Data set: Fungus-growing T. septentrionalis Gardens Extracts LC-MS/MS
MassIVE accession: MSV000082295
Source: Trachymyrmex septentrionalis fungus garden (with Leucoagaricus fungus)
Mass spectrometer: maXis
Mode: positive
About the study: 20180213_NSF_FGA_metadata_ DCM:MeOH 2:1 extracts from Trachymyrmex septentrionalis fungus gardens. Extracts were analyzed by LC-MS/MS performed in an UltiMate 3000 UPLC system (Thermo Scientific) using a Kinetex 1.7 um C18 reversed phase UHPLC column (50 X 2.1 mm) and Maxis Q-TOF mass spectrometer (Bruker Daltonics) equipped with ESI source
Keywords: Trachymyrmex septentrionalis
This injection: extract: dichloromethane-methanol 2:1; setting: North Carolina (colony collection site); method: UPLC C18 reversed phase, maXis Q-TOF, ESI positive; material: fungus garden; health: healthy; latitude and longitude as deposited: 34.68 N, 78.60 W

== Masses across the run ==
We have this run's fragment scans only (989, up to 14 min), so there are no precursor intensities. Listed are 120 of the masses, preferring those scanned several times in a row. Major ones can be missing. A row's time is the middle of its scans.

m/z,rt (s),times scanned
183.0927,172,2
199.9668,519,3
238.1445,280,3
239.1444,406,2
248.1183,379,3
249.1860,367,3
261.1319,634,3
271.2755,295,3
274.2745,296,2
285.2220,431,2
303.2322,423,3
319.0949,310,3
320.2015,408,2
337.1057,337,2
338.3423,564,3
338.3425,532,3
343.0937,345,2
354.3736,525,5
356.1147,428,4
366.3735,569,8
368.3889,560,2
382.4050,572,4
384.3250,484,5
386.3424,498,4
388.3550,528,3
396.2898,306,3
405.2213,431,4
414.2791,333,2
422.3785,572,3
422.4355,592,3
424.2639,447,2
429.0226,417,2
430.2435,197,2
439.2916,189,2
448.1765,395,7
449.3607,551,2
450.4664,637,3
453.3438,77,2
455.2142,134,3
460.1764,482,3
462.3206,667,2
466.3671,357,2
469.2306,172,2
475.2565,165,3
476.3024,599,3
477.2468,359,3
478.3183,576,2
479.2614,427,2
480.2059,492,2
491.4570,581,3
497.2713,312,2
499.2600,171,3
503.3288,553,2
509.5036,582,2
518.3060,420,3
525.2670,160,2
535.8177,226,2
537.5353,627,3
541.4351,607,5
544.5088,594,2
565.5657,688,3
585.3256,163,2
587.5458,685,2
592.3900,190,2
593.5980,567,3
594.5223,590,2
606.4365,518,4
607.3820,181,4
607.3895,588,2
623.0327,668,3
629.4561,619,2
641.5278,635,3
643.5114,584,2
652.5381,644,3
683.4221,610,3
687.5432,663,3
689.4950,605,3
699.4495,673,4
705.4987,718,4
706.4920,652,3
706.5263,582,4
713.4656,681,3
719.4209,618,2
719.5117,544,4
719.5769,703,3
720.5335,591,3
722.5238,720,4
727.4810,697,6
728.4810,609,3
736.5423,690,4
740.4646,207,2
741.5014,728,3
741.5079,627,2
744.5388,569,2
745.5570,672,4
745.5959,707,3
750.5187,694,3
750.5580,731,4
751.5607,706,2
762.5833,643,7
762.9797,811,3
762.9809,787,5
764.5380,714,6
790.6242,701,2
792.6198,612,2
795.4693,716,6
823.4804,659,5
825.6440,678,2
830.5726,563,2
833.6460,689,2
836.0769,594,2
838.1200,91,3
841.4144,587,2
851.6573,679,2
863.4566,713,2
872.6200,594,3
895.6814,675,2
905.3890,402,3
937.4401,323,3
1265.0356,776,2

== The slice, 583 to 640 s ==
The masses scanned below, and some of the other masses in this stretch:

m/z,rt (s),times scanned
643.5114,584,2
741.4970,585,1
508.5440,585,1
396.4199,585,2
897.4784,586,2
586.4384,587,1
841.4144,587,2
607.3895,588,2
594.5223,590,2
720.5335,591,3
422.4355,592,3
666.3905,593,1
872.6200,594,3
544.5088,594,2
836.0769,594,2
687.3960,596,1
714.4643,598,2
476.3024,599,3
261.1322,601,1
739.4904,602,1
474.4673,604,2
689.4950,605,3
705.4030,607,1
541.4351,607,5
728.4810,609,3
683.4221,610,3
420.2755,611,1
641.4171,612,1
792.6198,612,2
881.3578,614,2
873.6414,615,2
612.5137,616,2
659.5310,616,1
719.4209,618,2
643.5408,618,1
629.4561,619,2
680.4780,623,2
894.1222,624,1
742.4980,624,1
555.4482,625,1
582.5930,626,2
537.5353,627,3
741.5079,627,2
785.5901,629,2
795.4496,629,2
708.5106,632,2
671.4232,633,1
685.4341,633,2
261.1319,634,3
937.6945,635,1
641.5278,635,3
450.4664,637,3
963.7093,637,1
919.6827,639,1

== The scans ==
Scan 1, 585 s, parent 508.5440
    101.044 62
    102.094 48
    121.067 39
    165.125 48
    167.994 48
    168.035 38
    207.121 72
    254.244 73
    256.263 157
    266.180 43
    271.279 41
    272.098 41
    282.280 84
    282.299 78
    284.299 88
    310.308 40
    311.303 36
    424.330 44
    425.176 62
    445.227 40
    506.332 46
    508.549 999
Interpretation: Assigned product ions: 282.280 C18H36NO+, 256.263 C16H34NO+. Ion formula probably C34H70NO+.

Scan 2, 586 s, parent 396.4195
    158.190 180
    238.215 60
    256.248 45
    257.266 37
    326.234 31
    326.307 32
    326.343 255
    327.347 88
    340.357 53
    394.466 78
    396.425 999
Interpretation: Neutral losses: C4H8 to 340.357. Ranked ion formulas (unconfirmed): C26H54NO+ 0.77. If right, neutral C26H53NO, [M+H]+. If C26H54NO+: assigned product ions: 340.357 C22H46NO+, 326.343 C21H44NO+, 158.190 C10H24N+.

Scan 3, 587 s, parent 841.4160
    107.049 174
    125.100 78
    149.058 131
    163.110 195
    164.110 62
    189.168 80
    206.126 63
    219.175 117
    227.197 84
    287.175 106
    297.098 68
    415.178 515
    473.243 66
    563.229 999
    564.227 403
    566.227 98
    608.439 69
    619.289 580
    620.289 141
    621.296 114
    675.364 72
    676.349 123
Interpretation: Peaks explained: 675.364 C44H51O6+, 619.289 C36H43O9+, 563.229 C32H35O9+, 297.098 C14H17O7+, 219.175 C15H23O+, 107.049 C7H7O+. [M+H]+ of C49H60O12; best candidate, uncertain: CC(C)(C)c1cc(CCC(=O)OCC(COC(=O)CCc2ccc(O)cc2)(COC(=O)CCc2ccc(O)cc2)COC(=O)CCc2ccc(O)cc2)cc(C(C)(C)C)c1O. Likely class: Carboxylic acids and derivatives.
Chance of each structure for C49H60O12 [M+H]+: CC(C)(C)c1cc(CCC(=O)OCC(COC(=O)CCc2ccc(O)cc2)(COC(=O)CCc2ccc(O)cc2)COC(=O)CCc2ccc(O)cc2)cc(C(C)(C)C)c1O, p=0.61 | not listed, p=0.39

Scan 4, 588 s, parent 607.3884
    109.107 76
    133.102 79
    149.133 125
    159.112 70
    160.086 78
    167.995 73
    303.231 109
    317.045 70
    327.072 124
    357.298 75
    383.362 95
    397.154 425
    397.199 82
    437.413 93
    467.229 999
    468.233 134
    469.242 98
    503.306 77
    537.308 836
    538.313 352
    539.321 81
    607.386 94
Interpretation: Low-mass fragments fit 149.133 C11H17+, 133.102 C10H13+.

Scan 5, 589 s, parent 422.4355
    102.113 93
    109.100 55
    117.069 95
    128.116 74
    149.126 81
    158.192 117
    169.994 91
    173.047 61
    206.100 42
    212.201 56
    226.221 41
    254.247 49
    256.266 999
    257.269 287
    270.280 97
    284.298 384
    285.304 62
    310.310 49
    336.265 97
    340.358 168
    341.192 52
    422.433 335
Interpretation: Fragment formulas: 340.358 C22H46NO+, 270.280 C17H36NO+, 256.266 C16H34NO+, 212.201 C13H26NO+. Ion formula probably C28H56NO+.
Chance of each structure for C28H55NO [M+H]+: N-decyloctadec-9-enamide, CCCCCCCCC=CCCCCCCCC(=O)NCCCCCCCCCC, p=0.13 | not listed, p=0.87

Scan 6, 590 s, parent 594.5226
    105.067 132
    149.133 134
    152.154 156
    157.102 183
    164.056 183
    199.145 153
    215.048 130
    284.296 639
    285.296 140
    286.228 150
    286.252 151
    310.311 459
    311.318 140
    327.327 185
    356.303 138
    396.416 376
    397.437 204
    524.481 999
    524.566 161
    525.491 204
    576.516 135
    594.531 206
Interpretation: Neutral losses: H2O to 576.516. Low-mass fragments fit 157.102 C12H13+, 149.133 C11H17+.

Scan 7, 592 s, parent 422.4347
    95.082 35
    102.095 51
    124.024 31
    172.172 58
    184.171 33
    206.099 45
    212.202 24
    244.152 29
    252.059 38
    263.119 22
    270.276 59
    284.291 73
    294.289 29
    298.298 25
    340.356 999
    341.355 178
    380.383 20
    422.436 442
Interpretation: Ion formula probably C28H56NO+. A better scan would help confirm this.

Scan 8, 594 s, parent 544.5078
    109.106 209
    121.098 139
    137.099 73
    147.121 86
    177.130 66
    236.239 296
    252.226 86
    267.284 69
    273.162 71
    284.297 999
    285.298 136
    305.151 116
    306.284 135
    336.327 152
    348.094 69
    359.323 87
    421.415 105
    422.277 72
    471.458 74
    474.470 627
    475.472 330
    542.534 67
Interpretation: Assigned product ions: 474.470 C32H60NO+, 471.458 C33H59O+, 336.327 C22H42NO+, 284.297 C18H38NO+, 236.239 C16H30N+. Ion formula probably C36H66NO2+.

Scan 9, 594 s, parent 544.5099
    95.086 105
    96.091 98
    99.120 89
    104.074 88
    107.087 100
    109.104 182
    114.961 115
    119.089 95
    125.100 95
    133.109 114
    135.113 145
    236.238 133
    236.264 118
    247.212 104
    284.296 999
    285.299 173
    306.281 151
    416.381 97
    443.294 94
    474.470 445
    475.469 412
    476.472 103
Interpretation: Ion formula probably C36H66NO2+. A better scan would help confirm this.

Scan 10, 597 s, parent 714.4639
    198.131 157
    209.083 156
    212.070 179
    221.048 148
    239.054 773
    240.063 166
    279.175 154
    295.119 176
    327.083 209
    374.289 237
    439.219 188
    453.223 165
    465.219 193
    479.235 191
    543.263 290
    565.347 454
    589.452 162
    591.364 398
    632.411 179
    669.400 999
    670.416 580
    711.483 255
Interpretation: Unassigned.

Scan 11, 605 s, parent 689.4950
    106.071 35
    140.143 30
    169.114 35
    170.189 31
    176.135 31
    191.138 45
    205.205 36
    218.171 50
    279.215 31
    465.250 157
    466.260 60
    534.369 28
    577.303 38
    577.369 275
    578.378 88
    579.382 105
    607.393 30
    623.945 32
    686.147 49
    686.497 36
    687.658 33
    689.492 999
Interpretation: Low-mass fragments fit 170.189 C11H24N+, 140.143 C9H18N+.

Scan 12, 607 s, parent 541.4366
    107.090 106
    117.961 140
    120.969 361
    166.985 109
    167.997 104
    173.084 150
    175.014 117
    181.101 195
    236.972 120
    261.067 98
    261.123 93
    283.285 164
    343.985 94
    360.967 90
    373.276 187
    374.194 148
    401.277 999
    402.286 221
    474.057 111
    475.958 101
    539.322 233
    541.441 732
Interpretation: Assigned product ions: 401.277 C20H43NaO4P+, 175.014 C4H9NaO4P+. Ion formula probably C30H63NaO4P+.

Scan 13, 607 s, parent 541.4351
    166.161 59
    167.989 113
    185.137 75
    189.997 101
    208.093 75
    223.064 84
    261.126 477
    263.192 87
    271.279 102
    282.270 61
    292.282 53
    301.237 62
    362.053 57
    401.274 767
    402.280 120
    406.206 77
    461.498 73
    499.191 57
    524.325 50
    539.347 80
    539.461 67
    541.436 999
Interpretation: Ion formula probably C30H63NaO4P+. This ion alone may not settle the call.

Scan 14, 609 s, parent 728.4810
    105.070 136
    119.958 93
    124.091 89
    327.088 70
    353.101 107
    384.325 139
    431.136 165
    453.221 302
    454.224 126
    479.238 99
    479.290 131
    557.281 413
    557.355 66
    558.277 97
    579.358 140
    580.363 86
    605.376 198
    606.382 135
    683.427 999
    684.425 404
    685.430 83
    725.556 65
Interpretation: Neutral losses: C2H7N to 683.427. Low-mass fragments fit 105.070 C8H9+.

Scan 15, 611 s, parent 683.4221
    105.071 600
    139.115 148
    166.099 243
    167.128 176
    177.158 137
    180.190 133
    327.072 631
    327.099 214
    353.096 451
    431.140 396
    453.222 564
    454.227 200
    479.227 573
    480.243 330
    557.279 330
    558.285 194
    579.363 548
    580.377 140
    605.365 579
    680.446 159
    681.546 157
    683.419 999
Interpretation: Low-mass fragments fit 105.071 C8H9+.

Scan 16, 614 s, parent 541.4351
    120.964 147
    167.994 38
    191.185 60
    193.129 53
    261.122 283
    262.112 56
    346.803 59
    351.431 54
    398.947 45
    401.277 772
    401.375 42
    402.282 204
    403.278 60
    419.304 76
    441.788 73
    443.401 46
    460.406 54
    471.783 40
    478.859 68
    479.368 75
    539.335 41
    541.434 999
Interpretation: Assigned ions: 401.277 C20H43NaO4P+, 261.122 C10H23NaO4P+. Ion formula probably C30H63NaO4P+.
Chance of each structure for C30H63O4P [M+Na]+: tris-decyl phosphate, CCCCCCCCCCOP(=O)(OCCCCCCCCCC)OCCCCCCCCCC, p=0.19 | tris(8-methylnonyl) phosphate, CC(C)CCCCCCCOP(=O)(OCCCCCCCC(C)C)OCCCCCCCC(C)C, p=0.03 | not listed, p=0.78

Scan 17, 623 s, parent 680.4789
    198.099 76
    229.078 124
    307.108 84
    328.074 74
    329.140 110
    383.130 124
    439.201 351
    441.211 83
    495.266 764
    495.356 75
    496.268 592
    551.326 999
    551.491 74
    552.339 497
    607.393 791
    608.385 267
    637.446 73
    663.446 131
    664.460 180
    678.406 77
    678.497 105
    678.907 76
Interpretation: Assigned ions: 608.385 C37H55NO4P+, 607.393 C38H56O4P+, 551.326 C34H48O4P+, 495.266 C30H40O4P+, 439.201 C26H32O4P+, 307.108 C16H20O4P+. Ion formula probably C42H67NO4P+. Likely class: Organic phosphoric acids and derivatives.

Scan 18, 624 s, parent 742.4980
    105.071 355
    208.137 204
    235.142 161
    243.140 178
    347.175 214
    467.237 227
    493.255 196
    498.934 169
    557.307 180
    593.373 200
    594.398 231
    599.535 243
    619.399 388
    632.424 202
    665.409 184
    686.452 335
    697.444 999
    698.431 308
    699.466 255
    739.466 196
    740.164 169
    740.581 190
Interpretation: Neutral losses: C2H7N to 697.444. Low-mass fragments fit 105.071 C8H9+.

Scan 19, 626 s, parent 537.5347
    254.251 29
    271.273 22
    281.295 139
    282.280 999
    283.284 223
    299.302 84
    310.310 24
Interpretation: Assigned product ions: 282.280 C18H36NO+, 281.295 C18H37N2+. Tentatively N-[2-(hexadecanoylamino)ethyl]hexadecanamide, CCCCCCCCCCCCCCCC(=O)NCCNC(=O)CCCCCCCCCCCCCCC or a related isomer (C34H68N2O2, [M+H]+). Likely class: Fatty Acyls.

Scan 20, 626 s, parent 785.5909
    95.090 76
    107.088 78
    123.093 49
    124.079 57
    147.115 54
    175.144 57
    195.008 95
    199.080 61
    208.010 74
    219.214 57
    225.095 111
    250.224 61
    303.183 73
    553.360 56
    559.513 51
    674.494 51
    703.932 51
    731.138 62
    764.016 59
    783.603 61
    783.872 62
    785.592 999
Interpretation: Assigned product ions: 559.513 C37H67O3+, 303.183 C15H27O6+, 199.080 C6H15O7+. Ion formula probably C48H81O8+.

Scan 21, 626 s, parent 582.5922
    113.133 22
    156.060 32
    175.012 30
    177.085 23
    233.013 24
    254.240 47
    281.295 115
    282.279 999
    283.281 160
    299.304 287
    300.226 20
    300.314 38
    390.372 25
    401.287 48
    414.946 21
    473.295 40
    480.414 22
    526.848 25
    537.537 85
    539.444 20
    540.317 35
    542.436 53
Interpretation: Tentatively N-[2-(hexadecanoylamino)ethyl]octadecanamide, CCCCCCCCCCCCCCCCCC(=O)NCCNC(=O)CCCCCCCCCCCCCCC or a related isomer (C36H72N2O2, [M+NH4]+). A better scan would help confirm this.

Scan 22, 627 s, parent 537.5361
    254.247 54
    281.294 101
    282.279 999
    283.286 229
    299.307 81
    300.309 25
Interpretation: Peaks explained: 299.307 C18H39N2O+, 282.279 C18H36NO+, 281.294 C18H37N2+, 254.247 C16H32NO+. Tentatively N-[2-(hexadecanoylamino)ethyl]hexadecanamide, CCCCCCCCCCCCCCCC(=O)NCCNC(=O)CCCCCCCCCCCCCCC or a related isomer (C34H68N2O2, [M+H]+). Likely class: Fatty Acyls.

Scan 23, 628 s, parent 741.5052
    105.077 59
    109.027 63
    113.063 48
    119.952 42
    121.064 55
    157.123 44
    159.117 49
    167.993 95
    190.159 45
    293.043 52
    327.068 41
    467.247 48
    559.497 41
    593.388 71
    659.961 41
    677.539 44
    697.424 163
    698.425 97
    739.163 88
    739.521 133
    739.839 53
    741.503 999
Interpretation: Low-mass fragments fit 159.117 C12H15+, 157.123 C9H17O2+.

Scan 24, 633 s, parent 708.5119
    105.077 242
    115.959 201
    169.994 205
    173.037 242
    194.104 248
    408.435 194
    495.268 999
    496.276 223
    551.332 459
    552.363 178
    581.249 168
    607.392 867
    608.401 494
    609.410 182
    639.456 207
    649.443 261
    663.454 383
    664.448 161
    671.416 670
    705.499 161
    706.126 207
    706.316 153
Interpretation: Neutral losses: C2H7N to 663.454, C3H9N to 649.443.

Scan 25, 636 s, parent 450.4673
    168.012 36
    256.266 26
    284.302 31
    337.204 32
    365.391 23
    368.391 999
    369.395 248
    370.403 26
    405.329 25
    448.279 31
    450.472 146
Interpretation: C30H60NO+; most likely C30H59NO as [M+H]+. No structure assigned.
Chance of each structure for C30H59NO [M+H]+: CCCCCCCCCCCCCCCCCCCCCCCC(=O)NC1CCCCC1 (in silico), p=0.10 | not listed, p=0.90

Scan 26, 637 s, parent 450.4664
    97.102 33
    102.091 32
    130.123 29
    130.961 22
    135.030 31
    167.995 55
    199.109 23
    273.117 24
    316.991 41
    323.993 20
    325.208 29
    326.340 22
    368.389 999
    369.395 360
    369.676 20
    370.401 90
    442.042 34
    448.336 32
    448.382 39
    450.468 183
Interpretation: Composition C30H60NO+; not identified further.
Chance of each structure for C30H59NO [M+H]+: CCCCCCCCCCCCCCCCCCCCCCCC(=O)NC1CCCCC1 (in silico), p=0.10 | not listed, p=0.90

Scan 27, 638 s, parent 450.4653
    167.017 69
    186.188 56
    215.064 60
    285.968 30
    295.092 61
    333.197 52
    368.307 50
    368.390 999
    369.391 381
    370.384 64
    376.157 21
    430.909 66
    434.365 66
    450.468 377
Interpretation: Ion formula probably C30H60NO+. A better scan would help confirm this.

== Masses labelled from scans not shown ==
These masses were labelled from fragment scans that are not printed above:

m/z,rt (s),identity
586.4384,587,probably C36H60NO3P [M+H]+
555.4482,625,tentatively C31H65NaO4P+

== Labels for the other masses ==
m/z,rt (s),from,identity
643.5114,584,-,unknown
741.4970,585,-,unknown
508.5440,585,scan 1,tentatively C34H70NO+
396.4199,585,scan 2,unknown
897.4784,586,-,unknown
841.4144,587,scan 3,"tentatively CC(C)(C)c1cc(CCC(=O)OCC(COC(=O)CCc2ccc(O)cc2)(COC(=O)CCc2ccc(O)cc2)COC(=O)CCc2ccc(O)cc2)cc(C(C)(C)C)c1O, C49H60O12 [M+H]+, usually a lab contaminant"
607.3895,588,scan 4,unknown
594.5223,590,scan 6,unknown
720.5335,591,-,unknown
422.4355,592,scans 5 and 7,tentatively C28H56NO+
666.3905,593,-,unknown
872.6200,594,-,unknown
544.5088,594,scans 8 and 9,tentatively C36H66NO2+
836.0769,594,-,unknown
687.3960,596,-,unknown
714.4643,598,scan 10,unknown
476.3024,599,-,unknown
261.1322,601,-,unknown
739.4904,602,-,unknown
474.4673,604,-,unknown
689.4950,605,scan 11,unknown
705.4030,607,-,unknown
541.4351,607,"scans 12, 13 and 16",tentatively C30H63NaO4P+
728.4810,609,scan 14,unknown
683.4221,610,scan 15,unknown
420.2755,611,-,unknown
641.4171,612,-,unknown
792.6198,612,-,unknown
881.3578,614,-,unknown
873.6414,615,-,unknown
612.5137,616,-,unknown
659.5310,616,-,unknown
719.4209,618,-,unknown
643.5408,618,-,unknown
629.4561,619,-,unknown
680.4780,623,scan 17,tentatively C42H67NO4P+
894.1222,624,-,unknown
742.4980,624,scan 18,unknown
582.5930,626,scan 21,"tentatively N-[2-(hexadecanoylamino)ethyl]octadecanamide or an isomer, C36H72N2O2 [M+NH4]+, usually a lab contaminant"
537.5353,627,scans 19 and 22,"tentatively N-[2-(hexadecanoylamino)ethyl]hexadecanamide or an isomer, C34H68N2O2 [M+H]+, usually a lab contaminant"
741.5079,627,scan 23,unknown
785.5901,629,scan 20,tentatively C48H81O8+
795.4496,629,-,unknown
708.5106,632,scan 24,unknown
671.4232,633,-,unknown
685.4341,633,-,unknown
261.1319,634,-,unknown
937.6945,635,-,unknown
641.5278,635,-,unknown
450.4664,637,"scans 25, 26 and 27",probably C30H59NO [M+H]+
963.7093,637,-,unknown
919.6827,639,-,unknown